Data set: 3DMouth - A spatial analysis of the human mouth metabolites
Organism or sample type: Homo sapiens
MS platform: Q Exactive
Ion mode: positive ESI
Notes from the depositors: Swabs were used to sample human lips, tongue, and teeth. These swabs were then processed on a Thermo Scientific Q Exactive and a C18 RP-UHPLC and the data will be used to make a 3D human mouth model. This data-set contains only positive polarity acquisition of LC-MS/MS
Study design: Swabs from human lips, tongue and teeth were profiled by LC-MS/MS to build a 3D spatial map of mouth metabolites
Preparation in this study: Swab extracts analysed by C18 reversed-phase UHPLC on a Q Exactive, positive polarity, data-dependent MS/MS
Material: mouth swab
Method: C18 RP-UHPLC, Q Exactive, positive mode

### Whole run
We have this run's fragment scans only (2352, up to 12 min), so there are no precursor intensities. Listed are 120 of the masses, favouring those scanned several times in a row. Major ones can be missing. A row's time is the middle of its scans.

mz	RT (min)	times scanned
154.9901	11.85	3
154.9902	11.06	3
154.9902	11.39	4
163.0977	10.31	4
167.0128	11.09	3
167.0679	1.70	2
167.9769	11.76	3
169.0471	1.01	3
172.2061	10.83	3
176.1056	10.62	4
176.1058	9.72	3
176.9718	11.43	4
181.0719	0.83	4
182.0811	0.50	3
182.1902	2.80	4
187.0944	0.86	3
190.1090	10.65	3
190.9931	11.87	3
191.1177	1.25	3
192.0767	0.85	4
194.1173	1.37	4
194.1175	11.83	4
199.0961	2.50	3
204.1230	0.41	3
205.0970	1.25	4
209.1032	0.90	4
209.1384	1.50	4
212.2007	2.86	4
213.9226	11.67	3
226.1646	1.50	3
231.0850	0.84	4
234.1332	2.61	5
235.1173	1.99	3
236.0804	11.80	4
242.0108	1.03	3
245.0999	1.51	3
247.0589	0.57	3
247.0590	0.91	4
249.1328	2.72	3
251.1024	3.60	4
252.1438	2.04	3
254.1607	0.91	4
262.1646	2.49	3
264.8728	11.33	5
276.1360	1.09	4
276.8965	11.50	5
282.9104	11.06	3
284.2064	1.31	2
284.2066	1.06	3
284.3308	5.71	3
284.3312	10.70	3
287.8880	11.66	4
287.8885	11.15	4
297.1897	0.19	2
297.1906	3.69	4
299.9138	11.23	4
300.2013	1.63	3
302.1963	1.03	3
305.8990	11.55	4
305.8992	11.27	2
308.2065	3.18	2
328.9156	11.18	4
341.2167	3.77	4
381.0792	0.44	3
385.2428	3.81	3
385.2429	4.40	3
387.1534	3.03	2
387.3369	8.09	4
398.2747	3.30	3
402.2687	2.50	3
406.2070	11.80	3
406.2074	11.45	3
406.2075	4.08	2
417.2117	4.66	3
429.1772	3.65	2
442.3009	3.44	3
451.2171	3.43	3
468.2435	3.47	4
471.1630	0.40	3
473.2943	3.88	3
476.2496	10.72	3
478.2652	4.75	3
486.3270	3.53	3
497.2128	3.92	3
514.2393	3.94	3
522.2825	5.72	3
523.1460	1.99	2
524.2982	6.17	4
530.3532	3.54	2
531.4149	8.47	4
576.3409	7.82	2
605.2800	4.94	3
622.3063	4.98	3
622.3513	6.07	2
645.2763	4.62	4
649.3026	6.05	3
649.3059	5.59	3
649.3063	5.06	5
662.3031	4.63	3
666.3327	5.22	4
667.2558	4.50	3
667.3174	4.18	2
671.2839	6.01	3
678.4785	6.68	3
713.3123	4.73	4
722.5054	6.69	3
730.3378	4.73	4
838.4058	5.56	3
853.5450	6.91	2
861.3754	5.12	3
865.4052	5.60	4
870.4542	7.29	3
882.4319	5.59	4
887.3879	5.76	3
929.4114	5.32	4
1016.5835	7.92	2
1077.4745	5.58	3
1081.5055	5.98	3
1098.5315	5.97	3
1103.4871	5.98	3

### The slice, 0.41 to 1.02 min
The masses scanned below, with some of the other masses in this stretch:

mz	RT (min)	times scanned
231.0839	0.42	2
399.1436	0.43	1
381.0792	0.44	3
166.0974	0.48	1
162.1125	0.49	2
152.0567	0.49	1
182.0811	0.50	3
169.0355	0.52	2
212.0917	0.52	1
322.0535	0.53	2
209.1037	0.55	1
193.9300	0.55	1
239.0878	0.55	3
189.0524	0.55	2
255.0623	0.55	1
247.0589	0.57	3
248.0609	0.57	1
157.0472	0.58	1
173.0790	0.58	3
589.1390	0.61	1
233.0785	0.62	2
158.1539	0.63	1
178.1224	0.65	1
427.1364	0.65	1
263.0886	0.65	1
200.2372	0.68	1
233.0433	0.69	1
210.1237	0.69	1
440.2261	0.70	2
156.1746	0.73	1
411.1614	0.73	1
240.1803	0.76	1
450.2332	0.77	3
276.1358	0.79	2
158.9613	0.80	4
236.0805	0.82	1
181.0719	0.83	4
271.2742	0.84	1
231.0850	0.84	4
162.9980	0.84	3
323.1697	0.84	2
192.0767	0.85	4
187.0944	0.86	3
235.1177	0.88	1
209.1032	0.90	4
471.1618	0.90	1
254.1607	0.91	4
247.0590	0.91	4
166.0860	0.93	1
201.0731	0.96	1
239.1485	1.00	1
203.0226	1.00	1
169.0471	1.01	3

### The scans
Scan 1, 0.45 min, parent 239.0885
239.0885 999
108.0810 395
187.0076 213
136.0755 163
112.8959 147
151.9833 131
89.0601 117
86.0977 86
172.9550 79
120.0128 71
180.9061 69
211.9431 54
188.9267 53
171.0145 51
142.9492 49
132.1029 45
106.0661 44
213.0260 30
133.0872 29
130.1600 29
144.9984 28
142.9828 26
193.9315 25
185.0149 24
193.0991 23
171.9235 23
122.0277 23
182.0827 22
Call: Low-mass fragments fit 89.0601 C4H9O2+. Commonly read as 89.0601 (polyethylene glycol unit), though other structures fit. Formula: undetermined. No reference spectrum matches.

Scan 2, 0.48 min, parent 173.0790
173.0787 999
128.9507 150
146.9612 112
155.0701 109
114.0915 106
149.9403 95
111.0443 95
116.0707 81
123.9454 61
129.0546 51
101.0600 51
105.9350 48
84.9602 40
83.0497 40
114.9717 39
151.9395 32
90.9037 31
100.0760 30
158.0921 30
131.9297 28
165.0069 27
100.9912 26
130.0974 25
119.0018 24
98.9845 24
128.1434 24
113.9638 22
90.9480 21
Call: Likely inorganic or metal-containing ion. A better scan would help confirm this. Confidence 0.68.

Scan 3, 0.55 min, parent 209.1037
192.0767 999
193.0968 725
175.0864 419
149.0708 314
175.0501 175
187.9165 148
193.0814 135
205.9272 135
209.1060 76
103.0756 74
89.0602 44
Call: C9H13N4O2+; most likely C9H12N4O2 as [M+H]+. No structure assigned. Much of the strong signal is not assigned to this ion.

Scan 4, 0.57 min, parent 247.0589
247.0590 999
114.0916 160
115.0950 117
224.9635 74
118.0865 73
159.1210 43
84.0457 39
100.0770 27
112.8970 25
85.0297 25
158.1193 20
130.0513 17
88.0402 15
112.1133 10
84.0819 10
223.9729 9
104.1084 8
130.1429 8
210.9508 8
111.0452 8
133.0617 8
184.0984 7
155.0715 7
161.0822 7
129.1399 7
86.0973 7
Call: Appears at about the same time as scan 3, and together they fit one molecule, C9H12N4O2, as [M+H]+ there and [M+K]+ here. Going by this scan only: Low-mass fragments fit 118.0865 C5H12NO2+, 100.0770 C5H10NO+, 88.0402 C3H6NO2+, 85.0297 C4H5O2+, 84.0819 C5H10N+, 84.0457 C4H6NO+. Commonly read as 84.0457 (glutamate or glutamine fragment), though other structures fit. Formula: undetermined. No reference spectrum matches.

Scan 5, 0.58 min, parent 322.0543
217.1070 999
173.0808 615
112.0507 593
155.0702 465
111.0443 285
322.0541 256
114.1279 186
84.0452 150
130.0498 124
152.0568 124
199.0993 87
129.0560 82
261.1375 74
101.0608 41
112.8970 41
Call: Tentative composition C10H13KN5O5+. Confidence 0.78.
Peak assignments:
322.0541 C10H13KN5O5+ (precursor)
129.0560 C6H9O3+
112.0507 C4H6N3O+
111.0443 C6H7O2+
101.0608 C5H9O2+
84.0452 C4H6NO+

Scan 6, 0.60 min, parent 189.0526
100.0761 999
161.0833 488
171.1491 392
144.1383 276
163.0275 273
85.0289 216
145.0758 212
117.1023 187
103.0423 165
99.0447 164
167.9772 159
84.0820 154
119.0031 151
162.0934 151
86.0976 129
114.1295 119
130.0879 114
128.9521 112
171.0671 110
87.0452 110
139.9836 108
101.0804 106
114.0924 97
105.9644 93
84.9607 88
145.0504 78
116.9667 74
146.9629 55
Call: Low-mass fragments fit 87.0452 C4H7O2+, 85.0289 C4H5O2+. Formula: undetermined. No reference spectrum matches.

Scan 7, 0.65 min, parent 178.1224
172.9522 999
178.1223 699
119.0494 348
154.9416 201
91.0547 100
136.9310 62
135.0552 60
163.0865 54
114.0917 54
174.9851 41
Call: Tentative composition C11H16NO+. Much of the strong signal is not assigned to this ion.

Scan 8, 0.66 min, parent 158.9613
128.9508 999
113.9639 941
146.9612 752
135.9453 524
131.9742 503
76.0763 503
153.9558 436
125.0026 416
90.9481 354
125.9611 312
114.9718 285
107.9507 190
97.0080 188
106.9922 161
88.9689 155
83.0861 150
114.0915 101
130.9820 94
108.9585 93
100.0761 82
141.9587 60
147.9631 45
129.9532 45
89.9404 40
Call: Likely salt cluster ion. Confidence 0.80.

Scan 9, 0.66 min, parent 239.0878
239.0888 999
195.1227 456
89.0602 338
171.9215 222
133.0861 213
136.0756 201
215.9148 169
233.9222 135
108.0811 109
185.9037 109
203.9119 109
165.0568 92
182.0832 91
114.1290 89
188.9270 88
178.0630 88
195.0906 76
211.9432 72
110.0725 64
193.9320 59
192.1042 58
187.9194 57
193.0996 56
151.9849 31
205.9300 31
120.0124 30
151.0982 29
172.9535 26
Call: Tentative composition C10H16NaO5+. Another ion of the same compound would help confirm this.

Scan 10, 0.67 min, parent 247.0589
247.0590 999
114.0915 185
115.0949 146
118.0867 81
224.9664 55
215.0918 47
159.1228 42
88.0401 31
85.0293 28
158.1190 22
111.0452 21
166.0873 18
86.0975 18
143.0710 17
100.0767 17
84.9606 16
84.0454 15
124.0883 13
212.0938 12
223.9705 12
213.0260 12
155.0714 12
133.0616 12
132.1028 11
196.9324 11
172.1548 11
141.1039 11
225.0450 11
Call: Appears at about the same time as scan 3, and the two masses fit one molecule, C9H12N4O2, as [M+H]+ there and [M+K]+ here. Going by this scan only: Low-mass fragments fit 118.0867 C5H12NO2+, 111.0452 C6H7O2+, 100.0767 C5H10NO+, 88.0401 C3H6NO2+, 86.0975 C5H12N+, 85.0293 C4H5O2+, 84.0454 C4H6NO+. Formula: undetermined. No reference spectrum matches.

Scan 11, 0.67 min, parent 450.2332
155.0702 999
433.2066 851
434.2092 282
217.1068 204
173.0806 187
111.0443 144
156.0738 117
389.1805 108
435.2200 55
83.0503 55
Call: [M+NH4]+ of C20H32O10, probably 1,4,7,14,17,20-hexaoxacyclohexacosane-8,13,21,26-tetrone, O=C1CCCCC(=O)OCCOCCOC(=O)CCCCC(=O)OCCOCCO1. Confidence 0.73.
Chance of each structure for C20H32O10 [M+NH4]+:
0.73 1,4,7,14,17,20-hexaoxacyclohexacosane-8,13,21,26-tetrone, O=C1CCCCC(=O)OCCOCCOC(=O)CCCCC(=O)OCCOCCO1
0.27 not listed
Peak assignments:
433.2066 C20H33O10+
389.1805 C18H29O9+
217.1068 C10H17O5+
111.0443 C6H7O2+
83.0503 C5H7O+

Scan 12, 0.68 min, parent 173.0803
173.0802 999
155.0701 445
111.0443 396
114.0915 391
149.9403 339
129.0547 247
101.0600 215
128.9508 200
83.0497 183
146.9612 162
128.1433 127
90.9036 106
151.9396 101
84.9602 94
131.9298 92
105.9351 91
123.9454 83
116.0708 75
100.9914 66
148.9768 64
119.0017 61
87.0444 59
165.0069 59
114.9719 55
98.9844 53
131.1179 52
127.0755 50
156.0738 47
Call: Tentative composition C8H13O4+. Possibly formed in the source.

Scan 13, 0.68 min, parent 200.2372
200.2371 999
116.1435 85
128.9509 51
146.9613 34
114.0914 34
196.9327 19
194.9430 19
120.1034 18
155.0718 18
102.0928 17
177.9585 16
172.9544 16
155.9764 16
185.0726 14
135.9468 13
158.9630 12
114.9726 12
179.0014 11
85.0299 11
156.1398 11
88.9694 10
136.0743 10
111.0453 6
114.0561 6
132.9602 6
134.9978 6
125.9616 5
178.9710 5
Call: Tentative composition C13H30N+.

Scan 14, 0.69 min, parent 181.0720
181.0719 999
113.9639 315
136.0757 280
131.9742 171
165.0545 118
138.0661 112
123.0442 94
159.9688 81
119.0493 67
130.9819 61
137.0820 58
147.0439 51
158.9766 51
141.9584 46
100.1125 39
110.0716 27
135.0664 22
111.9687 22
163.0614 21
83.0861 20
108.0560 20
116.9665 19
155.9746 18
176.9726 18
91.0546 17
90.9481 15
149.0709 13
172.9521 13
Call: C7H9N4O2+; most likely C7H8N4O2 as [M+H]+. No structure assigned.

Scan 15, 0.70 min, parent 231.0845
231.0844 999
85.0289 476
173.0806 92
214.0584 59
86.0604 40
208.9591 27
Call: C9H12N4NaO2+; most likely C9H12N4O2 as [M+Na]+. No structure assigned. A better scan would help confirm this. Confidence 0.78.
Peak assignments:
231.0844 C9H12N4NaO2+ (precursor)
214.0584 C9H9N3NaO2+
86.0604 C4H8NO+
85.0289 C4H5O2+

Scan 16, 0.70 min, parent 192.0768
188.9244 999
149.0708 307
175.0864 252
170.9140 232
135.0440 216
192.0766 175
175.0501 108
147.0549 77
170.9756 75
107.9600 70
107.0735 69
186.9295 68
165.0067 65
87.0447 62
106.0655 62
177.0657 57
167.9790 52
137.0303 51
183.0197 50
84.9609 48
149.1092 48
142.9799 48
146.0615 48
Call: Tentative composition C9H10N3O2+. Much of the strong signal is not assigned to this ion.

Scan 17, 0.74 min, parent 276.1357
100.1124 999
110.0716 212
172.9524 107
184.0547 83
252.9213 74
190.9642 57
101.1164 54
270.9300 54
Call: Low-mass fragments fit 100.1124 C6H14N+. Formula candidates: C12H23NO4P+, score 0.22. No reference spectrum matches.

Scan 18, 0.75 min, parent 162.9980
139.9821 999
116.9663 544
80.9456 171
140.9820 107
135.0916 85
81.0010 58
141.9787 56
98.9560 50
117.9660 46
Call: Likely inorganic or metal-containing ion. Confidence 0.80.

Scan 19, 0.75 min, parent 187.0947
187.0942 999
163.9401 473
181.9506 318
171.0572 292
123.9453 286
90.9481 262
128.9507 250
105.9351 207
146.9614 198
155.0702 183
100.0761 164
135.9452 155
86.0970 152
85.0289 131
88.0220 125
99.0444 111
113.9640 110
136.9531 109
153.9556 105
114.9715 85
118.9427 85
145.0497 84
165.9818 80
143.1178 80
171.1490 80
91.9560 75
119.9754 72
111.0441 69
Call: Likely inorganic or metal-containing ion. Confidence 0.80.

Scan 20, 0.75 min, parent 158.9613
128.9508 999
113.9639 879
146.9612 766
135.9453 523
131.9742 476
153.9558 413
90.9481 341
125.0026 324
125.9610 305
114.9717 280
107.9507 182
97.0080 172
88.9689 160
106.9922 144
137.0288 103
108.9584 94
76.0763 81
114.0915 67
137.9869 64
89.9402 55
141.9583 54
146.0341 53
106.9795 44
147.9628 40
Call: Likely salt cluster ion. Confidence 0.80.

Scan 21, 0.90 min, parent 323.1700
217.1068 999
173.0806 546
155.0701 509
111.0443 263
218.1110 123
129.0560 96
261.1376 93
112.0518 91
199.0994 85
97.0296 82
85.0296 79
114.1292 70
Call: Ion formula C14H27O8+; adduct and structure open. Confidence 0.98. Likely class: Fatty Acyls.
Peak assignments:
217.1068 C10H17O5+
129.0560 C6H9O3+
111.0443 C6H7O2+
97.0296 C5H5O2+
85.0296 C4H5O2+

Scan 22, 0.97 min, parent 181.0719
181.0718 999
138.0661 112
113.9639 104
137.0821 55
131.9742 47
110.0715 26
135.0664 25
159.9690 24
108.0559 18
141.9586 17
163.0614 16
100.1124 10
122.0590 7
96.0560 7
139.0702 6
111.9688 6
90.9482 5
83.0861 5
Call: C7H8N4O2, seen as [M+H]+; assigned to Theobromine, Cn1cnc2c1c(=O)[nH]c(=O)n2C. Confidence 0.90. Likely class: Imidazopyrimidines.
Chance of each structure for C7H8N4O2 [M+H]+:
0.90 Theobromine, Cn1cnc2c1c(=O)[nH]c(=O)n2C
0.10 not listed
Peak assignments:
181.0718 C7H9N4O2+ (precursor)
163.0614 C7H7N4O+
138.0661 C6H8N3O+
137.0821 C6H9N4+
135.0664 C6H7N4+
110.0715 C5H8N3+
108.0559 C5H6N3+
96.0560 C4H6N3+

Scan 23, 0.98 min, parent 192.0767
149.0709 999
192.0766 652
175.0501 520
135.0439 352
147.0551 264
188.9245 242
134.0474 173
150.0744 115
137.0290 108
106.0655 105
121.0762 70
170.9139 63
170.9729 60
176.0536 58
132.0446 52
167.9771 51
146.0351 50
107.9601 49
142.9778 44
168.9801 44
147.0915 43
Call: C9H10N3O2+; most likely C9H9N3O2 as [M+H]+. No structure assigned. Confidence 0.91.
Peak assignments:
192.0766 C9H10N3O2+ (precursor)
175.0501 C9H7N2O2+
149.0709 C8H9N2O+
147.0551 C8H7N2O+
146.0351 C7H4N3O+
135.0439 C8H7O2+
134.0474 C7H6N2O+•
132.0446 C8H6NO+
121.0762 C7H9N2+
106.0655 C7H8N+

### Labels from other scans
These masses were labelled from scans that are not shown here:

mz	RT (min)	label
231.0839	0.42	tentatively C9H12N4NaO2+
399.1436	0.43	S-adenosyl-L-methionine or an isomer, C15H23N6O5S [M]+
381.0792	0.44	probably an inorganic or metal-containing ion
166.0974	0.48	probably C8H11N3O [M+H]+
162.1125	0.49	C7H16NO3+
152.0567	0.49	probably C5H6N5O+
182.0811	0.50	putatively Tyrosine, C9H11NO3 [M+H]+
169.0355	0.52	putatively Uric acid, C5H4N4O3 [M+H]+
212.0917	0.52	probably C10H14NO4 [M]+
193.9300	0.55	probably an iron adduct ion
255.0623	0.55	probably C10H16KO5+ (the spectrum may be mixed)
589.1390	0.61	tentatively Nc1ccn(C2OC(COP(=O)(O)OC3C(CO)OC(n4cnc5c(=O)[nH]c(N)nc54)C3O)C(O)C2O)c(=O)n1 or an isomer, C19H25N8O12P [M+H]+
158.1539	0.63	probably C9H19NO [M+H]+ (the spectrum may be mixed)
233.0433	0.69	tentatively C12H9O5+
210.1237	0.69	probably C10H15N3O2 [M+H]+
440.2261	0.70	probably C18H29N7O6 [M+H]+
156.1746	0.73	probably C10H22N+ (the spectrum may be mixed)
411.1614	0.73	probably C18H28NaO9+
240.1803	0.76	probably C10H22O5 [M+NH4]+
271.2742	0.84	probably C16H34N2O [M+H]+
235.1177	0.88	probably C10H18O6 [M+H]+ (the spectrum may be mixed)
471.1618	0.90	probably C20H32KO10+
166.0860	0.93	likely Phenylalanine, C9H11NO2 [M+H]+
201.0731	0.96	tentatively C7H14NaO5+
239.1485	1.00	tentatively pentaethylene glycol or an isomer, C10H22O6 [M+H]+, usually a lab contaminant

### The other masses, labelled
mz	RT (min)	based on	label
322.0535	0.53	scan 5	tentatively C10H13KN5O5+
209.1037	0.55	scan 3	probably C9H12N4O2 [M+H]+ (the spectrum may be mixed)
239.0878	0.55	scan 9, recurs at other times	tentatively C10H16NaO5+ (perhaps background, or a peak's tail)
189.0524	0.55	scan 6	no label
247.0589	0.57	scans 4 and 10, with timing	probably [M+K]+ of the molecule that gives 209.1037 (C9H12N4O2)
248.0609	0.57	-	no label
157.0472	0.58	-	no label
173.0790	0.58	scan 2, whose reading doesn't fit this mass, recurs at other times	no label (perhaps background, or a peak's tail)
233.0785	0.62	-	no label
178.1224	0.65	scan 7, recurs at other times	tentatively C11H16NO+ (the spectrum may be mixed) (perhaps background, or a peak's tail)
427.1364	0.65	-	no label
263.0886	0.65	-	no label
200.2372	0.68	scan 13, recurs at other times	tentatively C13H30N+ (perhaps background, or a peak's tail)
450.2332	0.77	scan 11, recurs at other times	likely 1,4,7,14,17,20-hexaoxacyclohexacosane-8,13,21,26-tetrone, C20H32O10 [M+NH4]+, usually a lab contaminant (perhaps background, or a peak's tail)
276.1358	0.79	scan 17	no label
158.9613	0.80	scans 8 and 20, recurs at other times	probably a salt cluster ion (perhaps background, or a peak's tail)
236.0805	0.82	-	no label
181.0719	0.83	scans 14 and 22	Theobromine, C7H8N4O2 [M+H]+
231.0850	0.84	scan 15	probably C9H12N4O2 [M+Na]+
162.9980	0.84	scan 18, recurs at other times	probably an inorganic or metal-containing ion (perhaps background, or a peak's tail)
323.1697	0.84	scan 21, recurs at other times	C14H27O8+ (perhaps background, or a peak's tail)
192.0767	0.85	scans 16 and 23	probably C9H9N3O2 [M+H]+
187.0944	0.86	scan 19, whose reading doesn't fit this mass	no label
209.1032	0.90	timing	probably [M+NH4]+ of the molecule that gives 192.0767 (C9H9N3O2)
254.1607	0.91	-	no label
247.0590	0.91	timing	probably [M+K]+ of the molecule that gives 231.0850 (C9H12N4O2)
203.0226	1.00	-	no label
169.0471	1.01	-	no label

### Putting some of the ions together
- At 0.55 min, 2 masses probably come from one molecule, C9H12N4O2: 209.1037 [M+H]+ and 247.0589 [M+K]+.
- At 0.84 min, 2 masses probably come from one molecule, C9H12N4O2: 231.0850 [M+Na]+ and 247.0590 [M+K]+.
- At 0.85 min, 2 masses probably come from one molecule, C9H9N3O2: 192.0767 [M+H]+ and 209.1032 [M+NH4]+.